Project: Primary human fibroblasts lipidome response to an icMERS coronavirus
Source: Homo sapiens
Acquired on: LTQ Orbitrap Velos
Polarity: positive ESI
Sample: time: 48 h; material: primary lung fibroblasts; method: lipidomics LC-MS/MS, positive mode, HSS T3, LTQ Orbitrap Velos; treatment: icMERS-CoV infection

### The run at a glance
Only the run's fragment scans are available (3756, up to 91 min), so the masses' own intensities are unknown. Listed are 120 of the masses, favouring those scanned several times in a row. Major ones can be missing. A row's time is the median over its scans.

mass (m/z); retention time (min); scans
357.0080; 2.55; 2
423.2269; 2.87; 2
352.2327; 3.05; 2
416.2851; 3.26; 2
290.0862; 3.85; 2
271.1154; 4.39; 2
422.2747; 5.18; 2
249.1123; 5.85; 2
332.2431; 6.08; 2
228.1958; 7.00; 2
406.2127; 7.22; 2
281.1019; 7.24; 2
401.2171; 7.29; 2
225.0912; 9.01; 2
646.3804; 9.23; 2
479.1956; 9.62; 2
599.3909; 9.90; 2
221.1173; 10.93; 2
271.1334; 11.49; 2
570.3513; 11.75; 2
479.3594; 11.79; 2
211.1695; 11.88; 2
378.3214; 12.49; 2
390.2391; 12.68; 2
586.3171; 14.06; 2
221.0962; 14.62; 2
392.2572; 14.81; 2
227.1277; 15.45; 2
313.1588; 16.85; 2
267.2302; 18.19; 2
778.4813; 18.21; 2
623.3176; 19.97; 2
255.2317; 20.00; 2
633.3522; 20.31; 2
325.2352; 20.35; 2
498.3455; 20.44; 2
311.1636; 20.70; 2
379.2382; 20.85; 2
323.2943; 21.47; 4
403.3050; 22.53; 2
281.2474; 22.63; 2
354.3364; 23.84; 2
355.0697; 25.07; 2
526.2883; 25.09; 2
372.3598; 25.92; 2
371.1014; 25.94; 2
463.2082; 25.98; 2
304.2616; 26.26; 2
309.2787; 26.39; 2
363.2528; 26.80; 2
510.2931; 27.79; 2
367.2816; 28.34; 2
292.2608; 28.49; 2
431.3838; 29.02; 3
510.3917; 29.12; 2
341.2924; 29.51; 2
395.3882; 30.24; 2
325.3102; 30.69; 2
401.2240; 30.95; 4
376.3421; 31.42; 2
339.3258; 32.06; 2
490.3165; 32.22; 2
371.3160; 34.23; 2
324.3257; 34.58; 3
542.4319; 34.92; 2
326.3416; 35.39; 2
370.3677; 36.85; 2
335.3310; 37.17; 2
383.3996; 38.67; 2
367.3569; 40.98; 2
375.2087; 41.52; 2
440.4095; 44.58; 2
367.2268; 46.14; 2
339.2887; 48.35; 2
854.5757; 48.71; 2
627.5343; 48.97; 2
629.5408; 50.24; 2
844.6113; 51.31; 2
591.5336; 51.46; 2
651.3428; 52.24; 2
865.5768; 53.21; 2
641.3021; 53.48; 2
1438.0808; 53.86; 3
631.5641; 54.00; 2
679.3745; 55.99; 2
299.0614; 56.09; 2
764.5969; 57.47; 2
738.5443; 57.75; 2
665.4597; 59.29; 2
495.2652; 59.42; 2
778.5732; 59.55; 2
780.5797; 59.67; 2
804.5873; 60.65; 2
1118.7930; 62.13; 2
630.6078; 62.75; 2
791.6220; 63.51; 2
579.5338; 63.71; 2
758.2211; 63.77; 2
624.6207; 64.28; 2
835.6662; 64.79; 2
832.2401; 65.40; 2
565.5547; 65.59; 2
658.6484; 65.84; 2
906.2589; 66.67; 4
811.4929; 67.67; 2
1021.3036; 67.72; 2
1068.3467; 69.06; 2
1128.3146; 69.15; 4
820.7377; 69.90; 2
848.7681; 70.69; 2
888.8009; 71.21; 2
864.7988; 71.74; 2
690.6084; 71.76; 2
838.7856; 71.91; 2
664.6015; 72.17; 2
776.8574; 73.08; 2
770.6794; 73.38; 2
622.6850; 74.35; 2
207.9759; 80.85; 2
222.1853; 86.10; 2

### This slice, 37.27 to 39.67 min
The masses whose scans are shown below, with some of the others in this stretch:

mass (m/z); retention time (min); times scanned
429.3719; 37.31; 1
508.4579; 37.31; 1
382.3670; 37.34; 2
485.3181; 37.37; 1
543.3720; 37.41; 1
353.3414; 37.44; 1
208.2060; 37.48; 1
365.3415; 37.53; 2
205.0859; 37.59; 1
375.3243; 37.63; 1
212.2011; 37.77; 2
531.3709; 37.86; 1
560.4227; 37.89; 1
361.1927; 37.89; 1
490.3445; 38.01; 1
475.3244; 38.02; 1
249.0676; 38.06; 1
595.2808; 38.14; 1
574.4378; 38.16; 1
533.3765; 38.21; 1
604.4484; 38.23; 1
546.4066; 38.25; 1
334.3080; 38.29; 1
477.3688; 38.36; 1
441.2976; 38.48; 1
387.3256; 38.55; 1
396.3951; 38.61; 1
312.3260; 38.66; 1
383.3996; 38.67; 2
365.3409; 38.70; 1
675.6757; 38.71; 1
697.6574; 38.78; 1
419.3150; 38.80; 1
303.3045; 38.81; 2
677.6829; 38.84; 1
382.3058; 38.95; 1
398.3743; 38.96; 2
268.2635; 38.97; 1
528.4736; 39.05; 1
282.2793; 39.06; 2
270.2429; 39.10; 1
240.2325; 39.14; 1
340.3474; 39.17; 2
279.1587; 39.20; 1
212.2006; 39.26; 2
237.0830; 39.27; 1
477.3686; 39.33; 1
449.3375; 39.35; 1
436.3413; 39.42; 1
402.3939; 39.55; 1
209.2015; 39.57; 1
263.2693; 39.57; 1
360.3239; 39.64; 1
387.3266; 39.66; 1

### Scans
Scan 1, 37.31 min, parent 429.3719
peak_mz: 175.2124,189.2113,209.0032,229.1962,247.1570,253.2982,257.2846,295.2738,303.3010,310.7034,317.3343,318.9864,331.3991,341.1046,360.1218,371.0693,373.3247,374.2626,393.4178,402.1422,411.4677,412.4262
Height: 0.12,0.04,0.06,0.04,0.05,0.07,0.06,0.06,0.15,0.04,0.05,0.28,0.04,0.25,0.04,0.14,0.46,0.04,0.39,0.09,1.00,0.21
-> Best ion formula, uncertain: C29H49O2+. This scan alone may not settle the call. Much of the strong signal is not assigned to this ion.

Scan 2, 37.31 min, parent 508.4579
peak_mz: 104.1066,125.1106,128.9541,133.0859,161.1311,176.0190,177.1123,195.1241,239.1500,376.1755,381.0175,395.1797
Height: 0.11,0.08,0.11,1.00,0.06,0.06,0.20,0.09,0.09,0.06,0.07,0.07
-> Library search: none. Formula: undetermined. Fragments with one fitting formula: 133.0859 C6H13O3+, 104.1066 C5H14NO+. Commonly read as 133.0859 (polyethylene glycol unit), though other structures fit.

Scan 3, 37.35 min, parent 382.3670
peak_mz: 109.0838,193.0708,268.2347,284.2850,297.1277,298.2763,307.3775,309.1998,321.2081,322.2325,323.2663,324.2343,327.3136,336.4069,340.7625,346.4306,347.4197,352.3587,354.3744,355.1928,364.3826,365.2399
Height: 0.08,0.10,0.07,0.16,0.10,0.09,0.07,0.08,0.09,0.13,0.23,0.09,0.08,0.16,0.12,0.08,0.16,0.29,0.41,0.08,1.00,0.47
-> Best ion formula, uncertain: C24H48NO2+. This scan alone may not settle the call. Much of the strong signal is not assigned to this ion.

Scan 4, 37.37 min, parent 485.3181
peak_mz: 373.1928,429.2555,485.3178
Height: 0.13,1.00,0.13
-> Best ion formula, uncertain: C30H46O3P+. (p = 0.60). Likely class: Benzene and substituted derivatives.
Fragment ions:
- 373.1928 C22H30O3P+
- 429.2555 C26H38O3P+
- 485.3178 C30H46O3P+ (precursor)

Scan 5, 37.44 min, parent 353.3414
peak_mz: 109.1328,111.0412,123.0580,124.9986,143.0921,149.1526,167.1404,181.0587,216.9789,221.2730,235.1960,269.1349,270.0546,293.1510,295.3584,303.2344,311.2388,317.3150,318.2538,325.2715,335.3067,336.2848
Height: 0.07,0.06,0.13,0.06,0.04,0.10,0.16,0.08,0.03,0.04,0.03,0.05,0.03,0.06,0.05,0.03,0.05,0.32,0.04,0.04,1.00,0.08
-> The ion is C23H45O2+. This scan alone may not settle the call. Much of the strong signal is not assigned to this ion.

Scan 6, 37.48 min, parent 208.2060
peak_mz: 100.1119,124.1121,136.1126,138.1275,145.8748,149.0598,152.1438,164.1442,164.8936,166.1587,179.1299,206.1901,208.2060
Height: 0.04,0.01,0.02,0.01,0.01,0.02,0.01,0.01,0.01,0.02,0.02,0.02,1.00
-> The ion is C14H26N+. (p = 0.94).
Fragment ions:
- 100.1119 C6H14N+
- 124.1121 C8H14N+
- 136.1126 C9H14N+
- 138.1275 C9H16N+
- 152.1438 C10H18N+
- 164.1442 C11H18N+
- 166.1587 C11H20N+
- 208.2060 C14H26N+ (precursor)

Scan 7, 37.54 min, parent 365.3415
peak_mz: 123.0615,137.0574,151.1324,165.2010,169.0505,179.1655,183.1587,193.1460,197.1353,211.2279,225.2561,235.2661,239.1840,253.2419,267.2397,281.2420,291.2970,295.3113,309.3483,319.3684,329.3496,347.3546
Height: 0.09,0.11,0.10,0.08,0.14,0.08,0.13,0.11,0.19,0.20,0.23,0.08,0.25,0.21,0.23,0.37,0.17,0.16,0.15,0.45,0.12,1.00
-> The ion is C24H45O2+. This scan alone may not settle the call. Much of the strong signal is not assigned to this ion.

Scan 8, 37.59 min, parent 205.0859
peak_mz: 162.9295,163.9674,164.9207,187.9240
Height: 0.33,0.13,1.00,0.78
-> Likely inorganic or metal-containing ion. (p = 0.80)

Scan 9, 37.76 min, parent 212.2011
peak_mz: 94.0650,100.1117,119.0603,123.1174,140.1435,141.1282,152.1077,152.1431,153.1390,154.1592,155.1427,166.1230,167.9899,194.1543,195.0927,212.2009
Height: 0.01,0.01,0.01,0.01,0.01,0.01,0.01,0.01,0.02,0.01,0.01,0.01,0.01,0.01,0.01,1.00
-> Ion C13H26NO+, likely [M+H]+ of C13H25NO; structure open. (p = 0.74).
Fragment ions:
- 94.0650 C6H8N+
- 100.1117 C6H14N+
- 123.1174 C9H15+
- 140.1435 C9H18N+
- 141.1282 C9H17O+
- 152.1431 C10H18N+
- 154.1592 C10H20N+
- 212.2009 C13H26NO+ (precursor)

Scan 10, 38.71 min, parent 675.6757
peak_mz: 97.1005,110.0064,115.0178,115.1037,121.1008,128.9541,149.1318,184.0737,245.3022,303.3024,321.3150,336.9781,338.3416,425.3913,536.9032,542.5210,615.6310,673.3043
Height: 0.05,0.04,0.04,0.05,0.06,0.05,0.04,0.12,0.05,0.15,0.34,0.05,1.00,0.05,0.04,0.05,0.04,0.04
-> The ion is C44H87N2O2+. (p = 0.98).
Fragment ions:
- 97.1005 C7H13+
- 121.1008 C9H13+
- 149.1318 C11H17+
- 321.3150 C22H41O+
- 338.3416 C22H44NO+

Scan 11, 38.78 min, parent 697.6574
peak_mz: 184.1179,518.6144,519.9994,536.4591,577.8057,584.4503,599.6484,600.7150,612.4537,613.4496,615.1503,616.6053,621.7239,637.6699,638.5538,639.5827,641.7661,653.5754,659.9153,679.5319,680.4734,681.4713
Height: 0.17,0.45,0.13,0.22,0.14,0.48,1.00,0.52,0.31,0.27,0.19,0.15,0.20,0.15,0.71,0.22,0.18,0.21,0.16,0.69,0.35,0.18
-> The ion is C44H86N2NaO2+. Another ion of the same compound would help confirm this. Much of the strong signal is not assigned to this ion.

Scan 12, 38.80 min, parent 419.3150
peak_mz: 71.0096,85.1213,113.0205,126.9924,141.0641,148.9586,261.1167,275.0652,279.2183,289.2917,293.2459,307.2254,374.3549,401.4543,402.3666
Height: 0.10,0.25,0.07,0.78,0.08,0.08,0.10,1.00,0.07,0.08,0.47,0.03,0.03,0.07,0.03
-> The ion is C26H43O4+. This scan alone may not settle the call. Much of the strong signal is not assigned to this ion.

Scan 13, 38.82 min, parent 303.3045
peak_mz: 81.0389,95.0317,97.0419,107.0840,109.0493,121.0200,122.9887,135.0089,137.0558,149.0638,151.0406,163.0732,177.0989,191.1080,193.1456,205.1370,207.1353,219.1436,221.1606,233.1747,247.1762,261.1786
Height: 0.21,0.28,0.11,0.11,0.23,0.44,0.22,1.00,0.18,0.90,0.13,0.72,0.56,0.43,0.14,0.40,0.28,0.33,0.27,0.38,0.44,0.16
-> The ion is C22H39+. This scan alone may not settle the call. Much of the strong signal is not assigned to this ion.

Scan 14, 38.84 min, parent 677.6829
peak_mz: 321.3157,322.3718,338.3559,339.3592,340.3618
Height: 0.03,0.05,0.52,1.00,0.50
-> Best ion formula, uncertain: C44H87N2O2+. The selected precursor is its M+2 isotope peak.

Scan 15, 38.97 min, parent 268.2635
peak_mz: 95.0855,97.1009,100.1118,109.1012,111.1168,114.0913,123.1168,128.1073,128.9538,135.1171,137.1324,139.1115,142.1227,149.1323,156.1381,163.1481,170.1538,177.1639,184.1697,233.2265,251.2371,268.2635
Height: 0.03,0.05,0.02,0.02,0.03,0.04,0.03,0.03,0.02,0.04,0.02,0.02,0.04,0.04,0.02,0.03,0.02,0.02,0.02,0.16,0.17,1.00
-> The ion is C17H34NO+. (p = 0.97).
Fragment ions:
- 95.0855 C7H11+
- 97.1009 C7H13+
- 100.1118 C6H14N+
- 109.1012 C8H13+
- 111.1168 C8H15+
- 114.0913 C6H12NO+
- 123.1168 C9H15+
- 128.1073 C7H14NO+
- 135.1171 C10H15+
- 137.1324 C10H17+
- 139.1115 C9H15O+
- 142.1227 C8H16NO+
- 156.1381 C9H18NO+
- 170.1538 C10H20NO+
- 184.1697 C11H22NO+
- 233.2265 C17H29+
- 251.2371 C17H31O+
- 268.2635 C17H34NO+ (precursor)

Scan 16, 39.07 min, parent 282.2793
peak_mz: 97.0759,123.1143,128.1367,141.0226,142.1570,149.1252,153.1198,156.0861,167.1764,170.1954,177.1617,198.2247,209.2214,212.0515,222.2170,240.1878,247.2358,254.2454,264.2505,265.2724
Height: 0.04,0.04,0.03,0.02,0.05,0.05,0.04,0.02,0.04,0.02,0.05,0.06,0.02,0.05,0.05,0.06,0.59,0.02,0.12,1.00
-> Best ion formula, uncertain: C18H36NO+. Much of the strong signal is not assigned to this ion.

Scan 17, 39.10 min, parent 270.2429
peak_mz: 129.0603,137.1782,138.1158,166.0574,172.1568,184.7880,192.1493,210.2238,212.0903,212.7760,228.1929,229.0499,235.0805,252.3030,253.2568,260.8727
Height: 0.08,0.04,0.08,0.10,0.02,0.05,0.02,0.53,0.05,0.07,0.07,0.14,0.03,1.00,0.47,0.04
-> Best ion formula, uncertain: C16H32NO2+. This scan alone may not settle the call. Much of the strong signal is not assigned to this ion.

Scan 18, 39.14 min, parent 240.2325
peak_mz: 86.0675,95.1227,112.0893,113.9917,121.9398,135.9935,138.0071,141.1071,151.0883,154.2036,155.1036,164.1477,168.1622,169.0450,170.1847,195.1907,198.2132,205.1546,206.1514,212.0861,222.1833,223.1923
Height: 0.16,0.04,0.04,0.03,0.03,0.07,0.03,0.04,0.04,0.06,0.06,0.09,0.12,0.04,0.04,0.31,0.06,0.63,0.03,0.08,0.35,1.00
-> Best ion formula, uncertain: C15H30NO+. Much of the strong signal is not assigned to this ion.

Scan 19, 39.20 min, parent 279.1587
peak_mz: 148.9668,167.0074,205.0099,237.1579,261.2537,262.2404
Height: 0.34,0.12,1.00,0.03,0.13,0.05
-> The ion is C16H23O4+. This scan alone may not settle the call. Much of the strong signal is not assigned to this ion.

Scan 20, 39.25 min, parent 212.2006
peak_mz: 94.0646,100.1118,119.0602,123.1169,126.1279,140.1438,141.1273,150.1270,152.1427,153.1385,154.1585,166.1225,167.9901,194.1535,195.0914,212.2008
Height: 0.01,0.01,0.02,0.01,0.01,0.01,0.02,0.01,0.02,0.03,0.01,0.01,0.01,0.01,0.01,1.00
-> Ion C13H26NO+, likely [M+H]+ of C13H25NO; structure open. (p = 0.74).
Fragment ions:
- 94.0646 C6H8N+
- 100.1118 C6H14N+
- 123.1169 C9H15+
- 126.1279 C8H16N+
- 140.1438 C9H18N+
- 141.1273 C9H17O+
- 150.1270 C10H16N+
- 152.1427 C10H18N+
- 154.1585 C10H20N+
- 212.2008 C13H26NO+ (precursor)

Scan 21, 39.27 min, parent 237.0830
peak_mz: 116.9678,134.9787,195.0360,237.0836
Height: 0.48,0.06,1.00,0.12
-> Likely inorganic or metal-containing ion. (p = 0.93)

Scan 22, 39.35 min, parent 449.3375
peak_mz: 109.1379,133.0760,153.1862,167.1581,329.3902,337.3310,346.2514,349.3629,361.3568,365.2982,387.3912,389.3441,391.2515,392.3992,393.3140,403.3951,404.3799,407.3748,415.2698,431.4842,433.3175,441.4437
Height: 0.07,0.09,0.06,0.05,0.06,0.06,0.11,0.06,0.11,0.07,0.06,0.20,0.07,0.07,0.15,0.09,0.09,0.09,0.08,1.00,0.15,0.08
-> Best ion formula, uncertain: C26H45N2O4+. This scan alone may not settle the call.

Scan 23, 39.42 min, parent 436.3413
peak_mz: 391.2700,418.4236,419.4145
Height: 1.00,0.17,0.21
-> Best ion formula, uncertain: C26H46NO4+.

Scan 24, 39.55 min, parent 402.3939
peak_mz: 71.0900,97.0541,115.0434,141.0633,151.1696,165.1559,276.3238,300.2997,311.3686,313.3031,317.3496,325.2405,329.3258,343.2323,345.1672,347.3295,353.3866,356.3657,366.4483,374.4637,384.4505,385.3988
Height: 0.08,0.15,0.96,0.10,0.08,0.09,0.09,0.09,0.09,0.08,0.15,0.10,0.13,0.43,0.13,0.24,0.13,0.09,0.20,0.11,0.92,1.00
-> Best ion formula, uncertain: C24H52NO3+. Much of the strong signal is not assigned to this ion.

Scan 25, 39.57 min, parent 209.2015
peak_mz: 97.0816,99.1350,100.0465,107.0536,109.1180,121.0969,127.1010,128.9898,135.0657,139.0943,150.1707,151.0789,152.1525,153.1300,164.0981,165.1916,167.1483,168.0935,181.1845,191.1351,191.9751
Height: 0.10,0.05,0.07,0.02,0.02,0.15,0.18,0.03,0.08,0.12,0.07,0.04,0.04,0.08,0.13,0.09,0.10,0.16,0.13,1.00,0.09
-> Best ion formula, uncertain: C13H25N2+. This scan alone may not settle the call. Much of the strong signal is not assigned to this ion.

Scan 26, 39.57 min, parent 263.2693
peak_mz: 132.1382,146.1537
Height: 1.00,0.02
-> Best ion formula, uncertain: C14H35N2O2+. (p = 0.74).
Fragment ions:
- 132.1382 C7H18NO+

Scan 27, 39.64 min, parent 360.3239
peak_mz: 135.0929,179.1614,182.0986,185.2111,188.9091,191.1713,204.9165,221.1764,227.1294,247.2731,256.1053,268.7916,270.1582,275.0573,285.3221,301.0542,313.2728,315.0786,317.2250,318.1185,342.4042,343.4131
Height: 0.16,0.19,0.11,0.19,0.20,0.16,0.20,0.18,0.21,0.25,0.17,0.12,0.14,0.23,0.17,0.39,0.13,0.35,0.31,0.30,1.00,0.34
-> The ion is C22H43NNaO+. Another ion of the same compound would help confirm this.

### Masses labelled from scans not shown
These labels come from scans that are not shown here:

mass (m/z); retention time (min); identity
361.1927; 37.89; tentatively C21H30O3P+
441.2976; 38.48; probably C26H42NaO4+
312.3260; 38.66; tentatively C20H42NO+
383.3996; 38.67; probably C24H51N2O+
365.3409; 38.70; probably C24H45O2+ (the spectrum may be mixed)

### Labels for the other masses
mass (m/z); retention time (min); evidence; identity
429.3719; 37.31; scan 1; tentatively C29H49O2+ (the spectrum may be mixed)
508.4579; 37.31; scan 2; unlabelled
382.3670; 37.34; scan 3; tentatively C24H48NO2+ (the spectrum may be mixed)
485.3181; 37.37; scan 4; tentatively C30H46O3P+
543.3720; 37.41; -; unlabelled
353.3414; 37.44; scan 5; probably C23H45O2+ (the spectrum may be mixed)
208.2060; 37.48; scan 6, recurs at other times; C14H26N+ (perhaps background, or a peak's tail)
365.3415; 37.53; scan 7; probably C24H45O2+ (the spectrum may be mixed)
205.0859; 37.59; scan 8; probably an inorganic or metal-containing ion
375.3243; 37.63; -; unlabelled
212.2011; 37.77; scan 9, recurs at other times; probably C13H25NO [M+H]+ (perhaps background, or a peak's tail)
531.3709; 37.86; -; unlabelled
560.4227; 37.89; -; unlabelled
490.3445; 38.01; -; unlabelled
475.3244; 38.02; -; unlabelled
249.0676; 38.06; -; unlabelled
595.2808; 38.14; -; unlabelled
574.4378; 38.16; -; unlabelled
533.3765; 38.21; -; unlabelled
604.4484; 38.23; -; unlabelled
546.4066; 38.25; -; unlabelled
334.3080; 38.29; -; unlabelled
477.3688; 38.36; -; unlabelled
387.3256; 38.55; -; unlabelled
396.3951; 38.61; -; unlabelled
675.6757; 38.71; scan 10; C44H87N2O2+
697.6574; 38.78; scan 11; probably C44H86N2NaO2+ (the spectrum may be mixed)
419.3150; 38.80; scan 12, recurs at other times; probably C26H43O4+ (the spectrum may be mixed) (perhaps background, or a peak's tail)
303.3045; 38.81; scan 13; probably C22H39+ (the spectrum may be mixed)
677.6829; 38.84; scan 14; perhaps an isotope peak of C44H87N2O2+
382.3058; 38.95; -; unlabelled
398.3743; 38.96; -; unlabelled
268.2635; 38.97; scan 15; C17H34NO+
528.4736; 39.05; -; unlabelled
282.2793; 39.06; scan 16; tentatively C18H36NO+ (the spectrum may be mixed)
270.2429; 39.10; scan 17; tentatively C16H32NO2+ (the spectrum may be mixed)
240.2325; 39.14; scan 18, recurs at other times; tentatively C15H30NO+ (the spectrum may be mixed) (perhaps background, or a peak's tail)
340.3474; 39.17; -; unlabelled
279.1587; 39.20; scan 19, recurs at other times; probably C16H23O4+ (the spectrum may be mixed) (perhaps background, or a peak's tail)
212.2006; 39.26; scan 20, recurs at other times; probably C13H25NO [M+H]+ (perhaps background, or a peak's tail)
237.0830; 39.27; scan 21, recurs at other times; probably an inorganic or metal-containing ion (perhaps background, or a peak's tail)
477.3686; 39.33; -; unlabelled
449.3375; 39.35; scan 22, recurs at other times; tentatively C26H45N2O4+ (perhaps background, or a peak's tail)
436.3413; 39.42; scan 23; tentatively C26H46NO4+
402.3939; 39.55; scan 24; tentatively C24H52NO3+ (the spectrum may be mixed)
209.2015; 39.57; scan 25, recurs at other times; tentatively C13H25N2+ (the spectrum may be mixed) (perhaps background, or a peak's tail)
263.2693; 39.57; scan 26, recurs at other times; tentatively C14H35N2O2+ (perhaps background, or a peak's tail)
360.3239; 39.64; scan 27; probably C22H43NNaO+
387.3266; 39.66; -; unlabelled